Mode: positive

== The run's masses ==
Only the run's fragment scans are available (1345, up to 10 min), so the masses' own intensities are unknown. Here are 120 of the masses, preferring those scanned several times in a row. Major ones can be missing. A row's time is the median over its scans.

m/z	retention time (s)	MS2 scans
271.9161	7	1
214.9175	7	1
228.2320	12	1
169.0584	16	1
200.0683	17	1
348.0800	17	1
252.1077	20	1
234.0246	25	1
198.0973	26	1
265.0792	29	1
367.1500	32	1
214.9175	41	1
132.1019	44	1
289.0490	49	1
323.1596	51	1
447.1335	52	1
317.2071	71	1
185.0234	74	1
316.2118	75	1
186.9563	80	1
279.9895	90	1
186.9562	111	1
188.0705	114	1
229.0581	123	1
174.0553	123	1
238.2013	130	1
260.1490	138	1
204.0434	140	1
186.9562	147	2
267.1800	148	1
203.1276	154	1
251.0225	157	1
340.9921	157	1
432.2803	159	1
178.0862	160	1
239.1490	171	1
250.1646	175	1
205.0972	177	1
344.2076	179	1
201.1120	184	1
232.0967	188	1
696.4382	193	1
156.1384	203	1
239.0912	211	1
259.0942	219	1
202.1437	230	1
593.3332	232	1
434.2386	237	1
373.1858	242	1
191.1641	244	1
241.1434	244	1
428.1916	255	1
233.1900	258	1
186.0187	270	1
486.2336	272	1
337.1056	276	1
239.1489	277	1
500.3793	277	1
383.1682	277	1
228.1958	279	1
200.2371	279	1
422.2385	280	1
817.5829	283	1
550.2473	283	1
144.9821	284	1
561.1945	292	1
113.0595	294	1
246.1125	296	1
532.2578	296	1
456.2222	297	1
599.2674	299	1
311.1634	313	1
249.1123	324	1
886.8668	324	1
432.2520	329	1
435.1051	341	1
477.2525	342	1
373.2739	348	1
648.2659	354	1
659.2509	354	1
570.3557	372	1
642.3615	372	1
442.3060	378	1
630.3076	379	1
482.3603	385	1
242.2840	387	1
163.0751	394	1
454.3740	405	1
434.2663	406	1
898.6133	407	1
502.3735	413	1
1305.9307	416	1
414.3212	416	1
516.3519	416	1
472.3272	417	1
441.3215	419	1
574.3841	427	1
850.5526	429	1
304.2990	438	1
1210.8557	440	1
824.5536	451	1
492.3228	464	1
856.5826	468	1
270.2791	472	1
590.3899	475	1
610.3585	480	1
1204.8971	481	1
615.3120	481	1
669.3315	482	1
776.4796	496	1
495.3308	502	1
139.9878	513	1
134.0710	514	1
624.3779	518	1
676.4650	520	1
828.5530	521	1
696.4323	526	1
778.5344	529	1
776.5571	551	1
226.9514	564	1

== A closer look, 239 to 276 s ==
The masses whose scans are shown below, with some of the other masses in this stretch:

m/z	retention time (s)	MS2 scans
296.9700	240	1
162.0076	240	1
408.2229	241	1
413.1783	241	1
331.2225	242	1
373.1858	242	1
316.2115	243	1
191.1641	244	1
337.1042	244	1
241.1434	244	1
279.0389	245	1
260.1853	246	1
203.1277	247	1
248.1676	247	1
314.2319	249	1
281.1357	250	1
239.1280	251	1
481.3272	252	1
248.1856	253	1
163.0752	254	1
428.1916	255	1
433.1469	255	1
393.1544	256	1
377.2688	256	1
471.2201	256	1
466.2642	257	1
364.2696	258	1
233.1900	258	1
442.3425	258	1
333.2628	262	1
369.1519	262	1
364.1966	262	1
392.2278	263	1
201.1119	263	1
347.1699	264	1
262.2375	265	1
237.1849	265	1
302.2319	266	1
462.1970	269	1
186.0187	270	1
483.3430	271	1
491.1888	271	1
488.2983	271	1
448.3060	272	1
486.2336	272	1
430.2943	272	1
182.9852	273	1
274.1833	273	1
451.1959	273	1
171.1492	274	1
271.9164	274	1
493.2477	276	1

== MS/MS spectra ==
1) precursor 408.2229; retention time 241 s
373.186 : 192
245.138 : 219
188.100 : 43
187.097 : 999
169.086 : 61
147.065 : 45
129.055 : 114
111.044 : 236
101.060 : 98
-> Likely formula C18H30O9 ([M+NH4]+, ion C18H34NO9+). Confidence 0.99. Class: Carboxylic acids and derivatives.
Ranked candidates for C18H30O9 [M+NH4]+:
CC(COC(=O)CCCCC(=O)O)OCC(C)OC(=O)CCCCC(=O)O (19%)
CC(COCC(C)OC(=O)CCCCC(=O)O)OC(=O)CCCCC(=O)O (in silico) (8%)
none of these (73%)
Peak assignments:
101.060 = C5H9O2+
111.044 = C6H7O2+
129.055 = C6H9O3+
147.065 = C6H11O4+
169.086 = C9H13O3+
187.097 = C9H15O4+
245.138 = C12H21O5+
373.186 = C18H29O8+ loss of H2O + NH3

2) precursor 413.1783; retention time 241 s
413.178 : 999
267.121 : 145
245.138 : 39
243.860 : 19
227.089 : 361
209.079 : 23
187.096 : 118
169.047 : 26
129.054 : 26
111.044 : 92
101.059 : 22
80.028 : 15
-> Appears at about the same time as scan 1, and the two masses fit one molecule, C18H30O9, as [M+NH4]+ there and [M+Na]+ here. So this ion is probably C18H30NaO9+.
Peak assignments:
101.059 = C5H9O2+
111.044 = C6H7O2+
129.054 = C6H9O3+
169.047 = C6H10NaO4+
187.096 = C9H15O4+
209.079 = C9H14NaO4+
227.089 = C9H16NaO5+
245.138 = C12H21O5+
267.121 = C12H20NaO5+
413.178 = C18H30NaO9+ (precursor)

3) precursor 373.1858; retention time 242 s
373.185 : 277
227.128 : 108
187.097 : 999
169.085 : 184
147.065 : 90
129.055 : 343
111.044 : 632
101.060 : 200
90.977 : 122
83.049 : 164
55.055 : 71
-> Elutes with scan 1, and the two masses fit one molecule, C18H30O9, as [M+NH4]+ there and [M+H-H2O]+ here. So this ion is probably C18H29O8+.
Peak assignments:
55.055 = C4H7+
83.049 = C5H7O+
101.060 = C5H9O2+
111.044 = C6H7O2+
129.055 = C6H9O3+
147.065 = C6H11O4+
169.085 = C9H13O3+
187.097 = C9H15O4+
227.128 = C12H19O4+
373.185 = C18H29O8+ (precursor)

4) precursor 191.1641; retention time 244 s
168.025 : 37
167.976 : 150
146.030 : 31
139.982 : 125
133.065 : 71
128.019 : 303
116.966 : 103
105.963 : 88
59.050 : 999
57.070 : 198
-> Likely formula C10H22O3 ([M+H]+, ion C10H23O3+). Confidence 0.99. Class: Organooxygen compounds.
Ranked candidates for C10H22O3 [M+H]+:
1-(1-butoxypropan-2-yloxy)propan-2-ol, CCCCOCC(C)OCC(C)O (21%)
3-(3-butoxypropoxy)propan-1-ol, CCCCOCCCOCCCO (in silico) (5%)
2-(2-butoxypropoxy)propan-1-ol, CCCCOC(C)COC(C)CO (4%)
none of these (70%)
Peak assignments:
57.070 = C4H9+
59.050 = C3H7O+

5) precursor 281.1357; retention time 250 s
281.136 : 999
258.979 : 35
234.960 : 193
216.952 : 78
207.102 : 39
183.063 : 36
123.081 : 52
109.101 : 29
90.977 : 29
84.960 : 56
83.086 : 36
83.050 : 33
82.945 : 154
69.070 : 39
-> Tentative composition C13H22NaO5+. Another ion of the same compound would help confirm this.

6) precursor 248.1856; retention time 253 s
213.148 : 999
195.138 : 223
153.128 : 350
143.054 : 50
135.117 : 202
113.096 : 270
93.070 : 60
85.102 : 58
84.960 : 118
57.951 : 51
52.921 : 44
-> Composition C12H26NO4+; not identified further. Confidence 1.00.
Peak assignments:
85.102 = C6H13+
93.070 = C7H9+
113.096 = C7H13O+
135.117 = C10H15+
153.128 = C10H17O+
195.138 = C12H19O2+ loss of 2 H2O + NH3
213.148 = C12H21O3+ loss of H2O + NH3

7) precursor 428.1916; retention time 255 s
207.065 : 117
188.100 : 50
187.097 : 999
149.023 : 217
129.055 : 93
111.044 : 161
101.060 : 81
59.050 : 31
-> Formula only (level 4): C20H26O9, [M+NH4]+.
Peak assignments:
101.060 = C5H9O2+
111.044 = C6H7O2+
129.055 = C6H9O3+
149.023 = C8H5O3+
187.097 = C9H15O4+
207.065 = C11H11O4+

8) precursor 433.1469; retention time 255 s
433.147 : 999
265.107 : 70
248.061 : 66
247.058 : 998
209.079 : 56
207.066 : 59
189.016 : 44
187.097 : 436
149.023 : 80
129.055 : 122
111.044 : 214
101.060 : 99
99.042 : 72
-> Comes out with scan 7, and the two masses fit one molecule, C20H26O9, as [M+NH4]+ there and [M+Na]+ here. Going by this scan only: Low-mass fragments fit 129.055 C6H9O3+, 111.044 C6H7O2+, 101.060 C5H9O2+. Formula candidates: C20H26NaO9+ 0.39.

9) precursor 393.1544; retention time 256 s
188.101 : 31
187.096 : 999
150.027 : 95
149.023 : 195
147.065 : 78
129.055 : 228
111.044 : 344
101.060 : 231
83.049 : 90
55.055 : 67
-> Appears at about the same time as scan 7, and together they fit one molecule, C20H26O9, as [M+NH4]+ there and [M+H-H2O]+ here. That would make the ion C20H25O8+.
Peak assignments:
55.055 = C4H7+
83.049 = C5H7O+
101.060 = C5H9O2+
111.044 = C6H7O2+
129.055 = C6H9O3+
147.065 = C6H11O4+
149.023 = C8H5O3+
187.096 = C9H15O4+

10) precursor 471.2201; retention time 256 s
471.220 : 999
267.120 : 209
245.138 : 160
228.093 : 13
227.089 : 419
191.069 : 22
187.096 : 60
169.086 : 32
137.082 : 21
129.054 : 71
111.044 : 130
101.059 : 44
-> Likely formula C21H36O10 ([M+Na]+, ion C21H36NaO10+). Confidence 0.99.
Peak assignments:
101.059 = C5H9O2+
111.044 = C6H7O2+
129.054 = C6H9O3+
169.086 = C9H13O3+
187.096 = C9H15O4+
191.069 = C9H12NaO3+
227.089 = C9H16NaO5+
245.138 = C12H21O5+
267.120 = C12H20NaO5+
471.220 = C21H36NaO10+ (precursor)

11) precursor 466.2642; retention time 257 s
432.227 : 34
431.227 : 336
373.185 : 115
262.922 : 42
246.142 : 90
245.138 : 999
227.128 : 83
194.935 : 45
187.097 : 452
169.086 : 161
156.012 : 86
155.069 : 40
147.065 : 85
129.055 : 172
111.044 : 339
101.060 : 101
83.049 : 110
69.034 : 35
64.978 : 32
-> Elutes with scan 10, and the two masses fit one molecule, C21H36O10, as [M+Na]+ there and [M+NH4]+ here. That would make the ion C21H40NO10+.
Peak assignments:
83.049 = C5H7O+
101.060 = C5H9O2+
111.044 = C6H7O2+
129.055 = C6H9O3+
147.065 = C6H11O4+
169.086 = C9H13O3+
187.097 = C9H15O4+
227.128 = C12H19O4+
245.138 = C12H21O5+
373.185 = C18H29O8+
431.227 = C21H35O9+ loss of H2O + NH3

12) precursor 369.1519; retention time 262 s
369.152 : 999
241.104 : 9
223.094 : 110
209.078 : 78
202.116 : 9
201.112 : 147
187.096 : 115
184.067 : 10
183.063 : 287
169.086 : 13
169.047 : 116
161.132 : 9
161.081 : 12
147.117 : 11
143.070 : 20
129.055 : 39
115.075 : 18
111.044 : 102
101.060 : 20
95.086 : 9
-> Likely formula C16H26O8 ([M+Na]+, ion C16H26NaO8+). Confidence 0.99. Class: Carboxylic acids and derivatives.
Peak assignments:
101.060 = C5H9O2+
111.044 = C6H7O2+
115.075 = C6H11O2+
129.055 = C6H9O3+
143.070 = C7H11O3+
161.081 = C7H13O4+
169.047 = C6H10NaO4+
169.086 = C9H13O3+
183.063 = C7H12NaO4+
187.096 = C9H15O4+
201.112 = C10H17O4+
209.078 = C9H14NaO4+
223.094 = C10H16NaO4+
369.152 = C16H26NaO8+ (precursor)

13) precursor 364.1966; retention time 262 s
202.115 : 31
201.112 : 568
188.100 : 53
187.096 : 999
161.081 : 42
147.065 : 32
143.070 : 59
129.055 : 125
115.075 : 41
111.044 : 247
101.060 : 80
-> Appears at about the same time as scan 12, and together they fit one molecule, C16H26O8, as [M+Na]+ there and [M+NH4]+ here. That would make the ion C16H30NO8+.
Peak assignments:
101.060 = C5H9O2+
111.044 = C6H7O2+
115.075 = C6H11O2+
129.055 = C6H9O3+
143.070 = C7H11O3+
161.081 = C7H13O4+
187.096 = C9H15O4+
201.112 = C10H17O4+

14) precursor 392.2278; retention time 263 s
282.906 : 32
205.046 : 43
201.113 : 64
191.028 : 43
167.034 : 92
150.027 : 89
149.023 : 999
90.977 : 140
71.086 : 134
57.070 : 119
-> Low-mass fragments fit 71.086 C5H11+, 57.070 C4H9+.

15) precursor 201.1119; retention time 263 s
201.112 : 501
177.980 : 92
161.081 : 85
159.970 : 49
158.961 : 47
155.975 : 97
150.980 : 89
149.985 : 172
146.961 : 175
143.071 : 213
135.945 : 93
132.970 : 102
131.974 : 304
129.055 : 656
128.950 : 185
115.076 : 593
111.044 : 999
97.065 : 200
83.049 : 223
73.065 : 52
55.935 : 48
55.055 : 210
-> Composition C10H17O4+; not identified further. Confidence 1.00.
Peak assignments:
55.055 = C4H7+
73.065 = C4H9O+
83.049 = C5H7O+
97.065 = C6H9O+
111.044 = C6H7O2+ loss of C4H10O2
115.076 = C6H11O2+ loss of C4H6O2
129.055 = C6H9O3+ loss of C4H8O
143.071 = C7H11O3+ loss of C3H6O
161.081 = C7H13O4+ loss of C3H4
201.112 = C10H17O4+ (precursor)

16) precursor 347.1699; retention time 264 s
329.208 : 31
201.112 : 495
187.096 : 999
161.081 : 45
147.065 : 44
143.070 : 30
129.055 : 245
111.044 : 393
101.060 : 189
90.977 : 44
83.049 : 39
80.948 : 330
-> Comes out with scan 12, and the two masses fit one molecule, C16H26O8, as [M+Na]+ there and [M+H]+ here. So this ion is probably C16H27O8+.
Peak assignments:
101.060 = C5H9O2+
111.044 = C6H7O2+
129.055 = C6H9O3+
147.065 = C6H11O4+
161.081 = C7H13O4+
187.096 = C9H15O4+
201.112 = C10H17O4+

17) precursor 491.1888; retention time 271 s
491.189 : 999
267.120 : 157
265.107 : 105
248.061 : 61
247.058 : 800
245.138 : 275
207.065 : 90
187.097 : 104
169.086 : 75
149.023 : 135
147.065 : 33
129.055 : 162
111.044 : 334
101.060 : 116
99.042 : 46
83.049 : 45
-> Tentative composition C23H32NaO10+. Confidence 0.70.
Ranked candidates for C23H32O10 [M+Na]+:
CC(O)COC(=O)CCCCC(=O)OC(C)COC(=O)c1ccccc1C(=O)OC(C)CO (17%)
none of these (83%)
Peak assignments:
83.049 = C5H7O+
99.042 = C3H8NaO2+
101.060 = C5H9O2+
111.044 = C6H7O2+
129.055 = C6H9O3+
147.065 = C6H11O4+
149.023 = C8H5O3+
169.086 = C9H13O3+
187.097 = C9H15O4+
207.065 = C11H11O4+
245.138 = C12H21O5+
247.058 = C11H12NaO5+
265.107 = C14H17O5+
267.120 = C12H20NaO5+
491.189 = C23H32NaO10+ (precursor)

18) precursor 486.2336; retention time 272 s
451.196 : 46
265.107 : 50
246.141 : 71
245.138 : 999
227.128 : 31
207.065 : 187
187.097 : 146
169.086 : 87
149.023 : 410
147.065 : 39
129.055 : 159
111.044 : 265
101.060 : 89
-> Tentatively CC(O)COC(=O)CCCCC(=O)OC(C)COC(=O)c1ccccc1C(=O)OC(C)CO or a related isomer (C23H32O10, [M+NH4]+). Confidence 0.52.
Peak assignments:
101.060 = C5H9O2+
111.044 = C6H7O2+
129.055 = C6H9O3+
149.023 = C8H5O3+
169.086 = C9H13O3+
187.097 = C9H15O4+
207.065 = C11H11O4+
245.138 = C12H21O5+
265.107 = C14H17O5+
451.196 = C23H31O9+ loss of H2O + NH3

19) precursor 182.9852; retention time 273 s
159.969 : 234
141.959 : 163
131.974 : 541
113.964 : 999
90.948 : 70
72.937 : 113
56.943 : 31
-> Reads as inorganic or metal-containing ion. Confidence 0.80.

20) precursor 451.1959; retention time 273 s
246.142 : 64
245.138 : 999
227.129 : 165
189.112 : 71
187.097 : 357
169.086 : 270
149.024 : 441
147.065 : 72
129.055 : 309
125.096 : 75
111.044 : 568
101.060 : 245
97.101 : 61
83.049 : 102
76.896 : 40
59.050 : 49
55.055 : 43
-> Appears at about the same time as scan 18, and together they fit one molecule, C23H32O10, as [M+NH4]+ there and [M+H-H2O]+ here. The ion is then C23H31O9+.
Peak assignments:
55.055 = C4H7+
59.050 = C3H7O+
83.049 = C5H7O+
97.101 = C7H13+
101.060 = C5H9O2+
111.044 = C6H7O2+
125.096 = C8H13O+
129.055 = C6H9O3+
147.065 = C6H11O4+
149.024 = C8H5O3+
169.086 = C9H13O3+
187.097 = C9H15O4+
189.112 = C9H17O4+
227.129 = C12H19O4+
245.138 = C12H21O5+

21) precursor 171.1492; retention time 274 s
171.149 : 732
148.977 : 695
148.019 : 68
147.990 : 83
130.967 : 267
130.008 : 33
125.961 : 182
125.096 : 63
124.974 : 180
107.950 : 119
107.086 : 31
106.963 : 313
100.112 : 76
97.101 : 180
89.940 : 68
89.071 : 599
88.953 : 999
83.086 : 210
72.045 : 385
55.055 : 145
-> Likely formula C9H18N2O ([M+H]+, ion C9H19N2O+). Much of the strong signal is not assigned to this ion.

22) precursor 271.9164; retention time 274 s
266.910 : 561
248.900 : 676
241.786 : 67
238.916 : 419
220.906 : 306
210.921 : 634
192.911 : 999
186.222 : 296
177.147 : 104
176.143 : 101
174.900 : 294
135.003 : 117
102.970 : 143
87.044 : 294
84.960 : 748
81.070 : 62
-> Reads as inorganic or metal-containing ion. Confidence 0.80.

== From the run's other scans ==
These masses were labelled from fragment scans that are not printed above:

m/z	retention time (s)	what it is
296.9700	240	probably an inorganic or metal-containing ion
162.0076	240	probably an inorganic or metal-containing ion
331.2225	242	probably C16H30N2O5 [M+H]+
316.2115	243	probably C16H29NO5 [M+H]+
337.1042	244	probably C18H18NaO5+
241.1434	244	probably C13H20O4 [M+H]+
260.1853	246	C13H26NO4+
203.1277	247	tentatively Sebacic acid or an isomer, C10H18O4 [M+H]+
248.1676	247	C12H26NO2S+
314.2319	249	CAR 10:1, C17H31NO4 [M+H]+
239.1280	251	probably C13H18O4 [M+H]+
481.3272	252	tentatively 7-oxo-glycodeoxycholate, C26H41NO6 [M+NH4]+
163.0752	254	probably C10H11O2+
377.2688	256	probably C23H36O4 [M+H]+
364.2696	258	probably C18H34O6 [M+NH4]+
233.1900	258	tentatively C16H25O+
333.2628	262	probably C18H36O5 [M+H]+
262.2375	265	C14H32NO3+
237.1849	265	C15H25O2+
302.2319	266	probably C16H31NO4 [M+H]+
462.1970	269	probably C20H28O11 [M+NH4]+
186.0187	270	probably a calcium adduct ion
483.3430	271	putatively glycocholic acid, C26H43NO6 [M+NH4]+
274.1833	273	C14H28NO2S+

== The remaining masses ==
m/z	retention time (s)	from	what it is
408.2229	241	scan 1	probably C18H30O9 [M+NH4]+
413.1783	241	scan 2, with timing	probably [M+Na]+ of the molecule that gives 408.2229 (C18H30O9)
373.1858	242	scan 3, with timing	probably [M+H-H2O]+ of the molecule that gives 408.2229 (C18H30O9)
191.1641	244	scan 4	probably C10H22O3 [M+H]+
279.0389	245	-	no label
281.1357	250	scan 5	tentatively C13H22NaO5+
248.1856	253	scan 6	C12H26NO4+
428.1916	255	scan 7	probably C20H26O9 [M+NH4]+
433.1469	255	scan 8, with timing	probably [M+Na]+ of the molecule that gives 428.1916 (C20H26O9)
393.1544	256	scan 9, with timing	probably [M+H-H2O]+ of the molecule that gives 428.1916 (C20H26O9)
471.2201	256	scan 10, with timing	probably [M+Na]+ of the molecule that gives 466.2642 (C21H36O10)
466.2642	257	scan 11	probably C21H36O10 [M+NH4]+
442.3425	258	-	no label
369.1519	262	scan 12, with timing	probably [M+Na]+ of the molecule that gives 347.1699 (C16H26O8)
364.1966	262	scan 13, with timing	probably [M+NH4]+ of the molecule that gives 347.1699 (C16H26O8)
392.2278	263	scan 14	no label
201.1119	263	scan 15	C10H17O4+
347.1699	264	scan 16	probably C16H26O8 [M+H]+
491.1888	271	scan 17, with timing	probably [M+Na]+ of the molecule that gives 486.2336 (C23H32O10), usually a lab contaminant
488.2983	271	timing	probably [M+Na]+ of the molecule that gives 483.3430 (putatively glycocholic acid)
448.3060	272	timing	probably [M+H-H2O]+ of the molecule that gives 483.3430 (putatively glycocholic acid)
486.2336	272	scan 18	tentatively CC(O)COC(=O)CCCCC(=O)OC(C)COC(=O)c1ccccc1C(=O)OC(C)CO or an isomer, C23H32O10 [M+NH4]+, usually a lab contaminant
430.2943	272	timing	probably [M+H-2H2O]+ of the molecule that gives 483.3430 (putatively glycocholic acid)
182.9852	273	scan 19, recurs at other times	probably an inorganic or metal-containing ion (perhaps background, or a peak's tail)
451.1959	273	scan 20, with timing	probably [M+H-H2O]+ of the molecule that gives 486.2336 (C23H32O10), usually a lab contaminant
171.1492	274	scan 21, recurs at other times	probably C9H18N2O [M+H]+ (the spectrum may be mixed) (perhaps background, or a peak's tail)
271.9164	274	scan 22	probably an inorganic or metal-containing ion
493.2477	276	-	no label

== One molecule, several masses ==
- At 241 s, 3 masses probably come from one molecule, C18H30O9: 408.2229 [M+NH4]+, 413.1783 [M+Na]+ and 373.1858 [M+H-H2O]+.
- At 255 s, 3 masses probably come from one molecule, C20H26O9: 428.1916 [M+NH4]+, 433.1469 [M+Na]+ and 393.1544 [M+H-H2O]+.
- At 257 s, 2 masses probably come from one molecule, C21H36O10: 466.2642 [M+NH4]+ and 471.2201 [M+Na]+.
- At 264 s, 3 masses probably come from one molecule, C16H26O8: 347.1699 [M+H]+, 369.1519 [M+Na]+ and 364.1966 [M+NH4]+.
- At 271 s, 4 masses probably come from one molecule, putatively glycocholic acid (C26H43NO6): 483.3430 [M+NH4]+, 488.2983 [M+Na]+, 448.3060 [M+H-H2O]+ and 430.2943 [M+H-2H2O]+.
- At 272 s, 3 masses probably come from one molecule, tentatively CC(O)COC(=O)CCCCC(=O)OC(C)COC(=O)c1ccccc1C(=O)OC(C)CO or an isomer (C23H32O10), usually a lab contaminant: 486.2336 [M+NH4]+, 491.1888 [M+Na]+ and 451.1959 [M+H-H2O]+.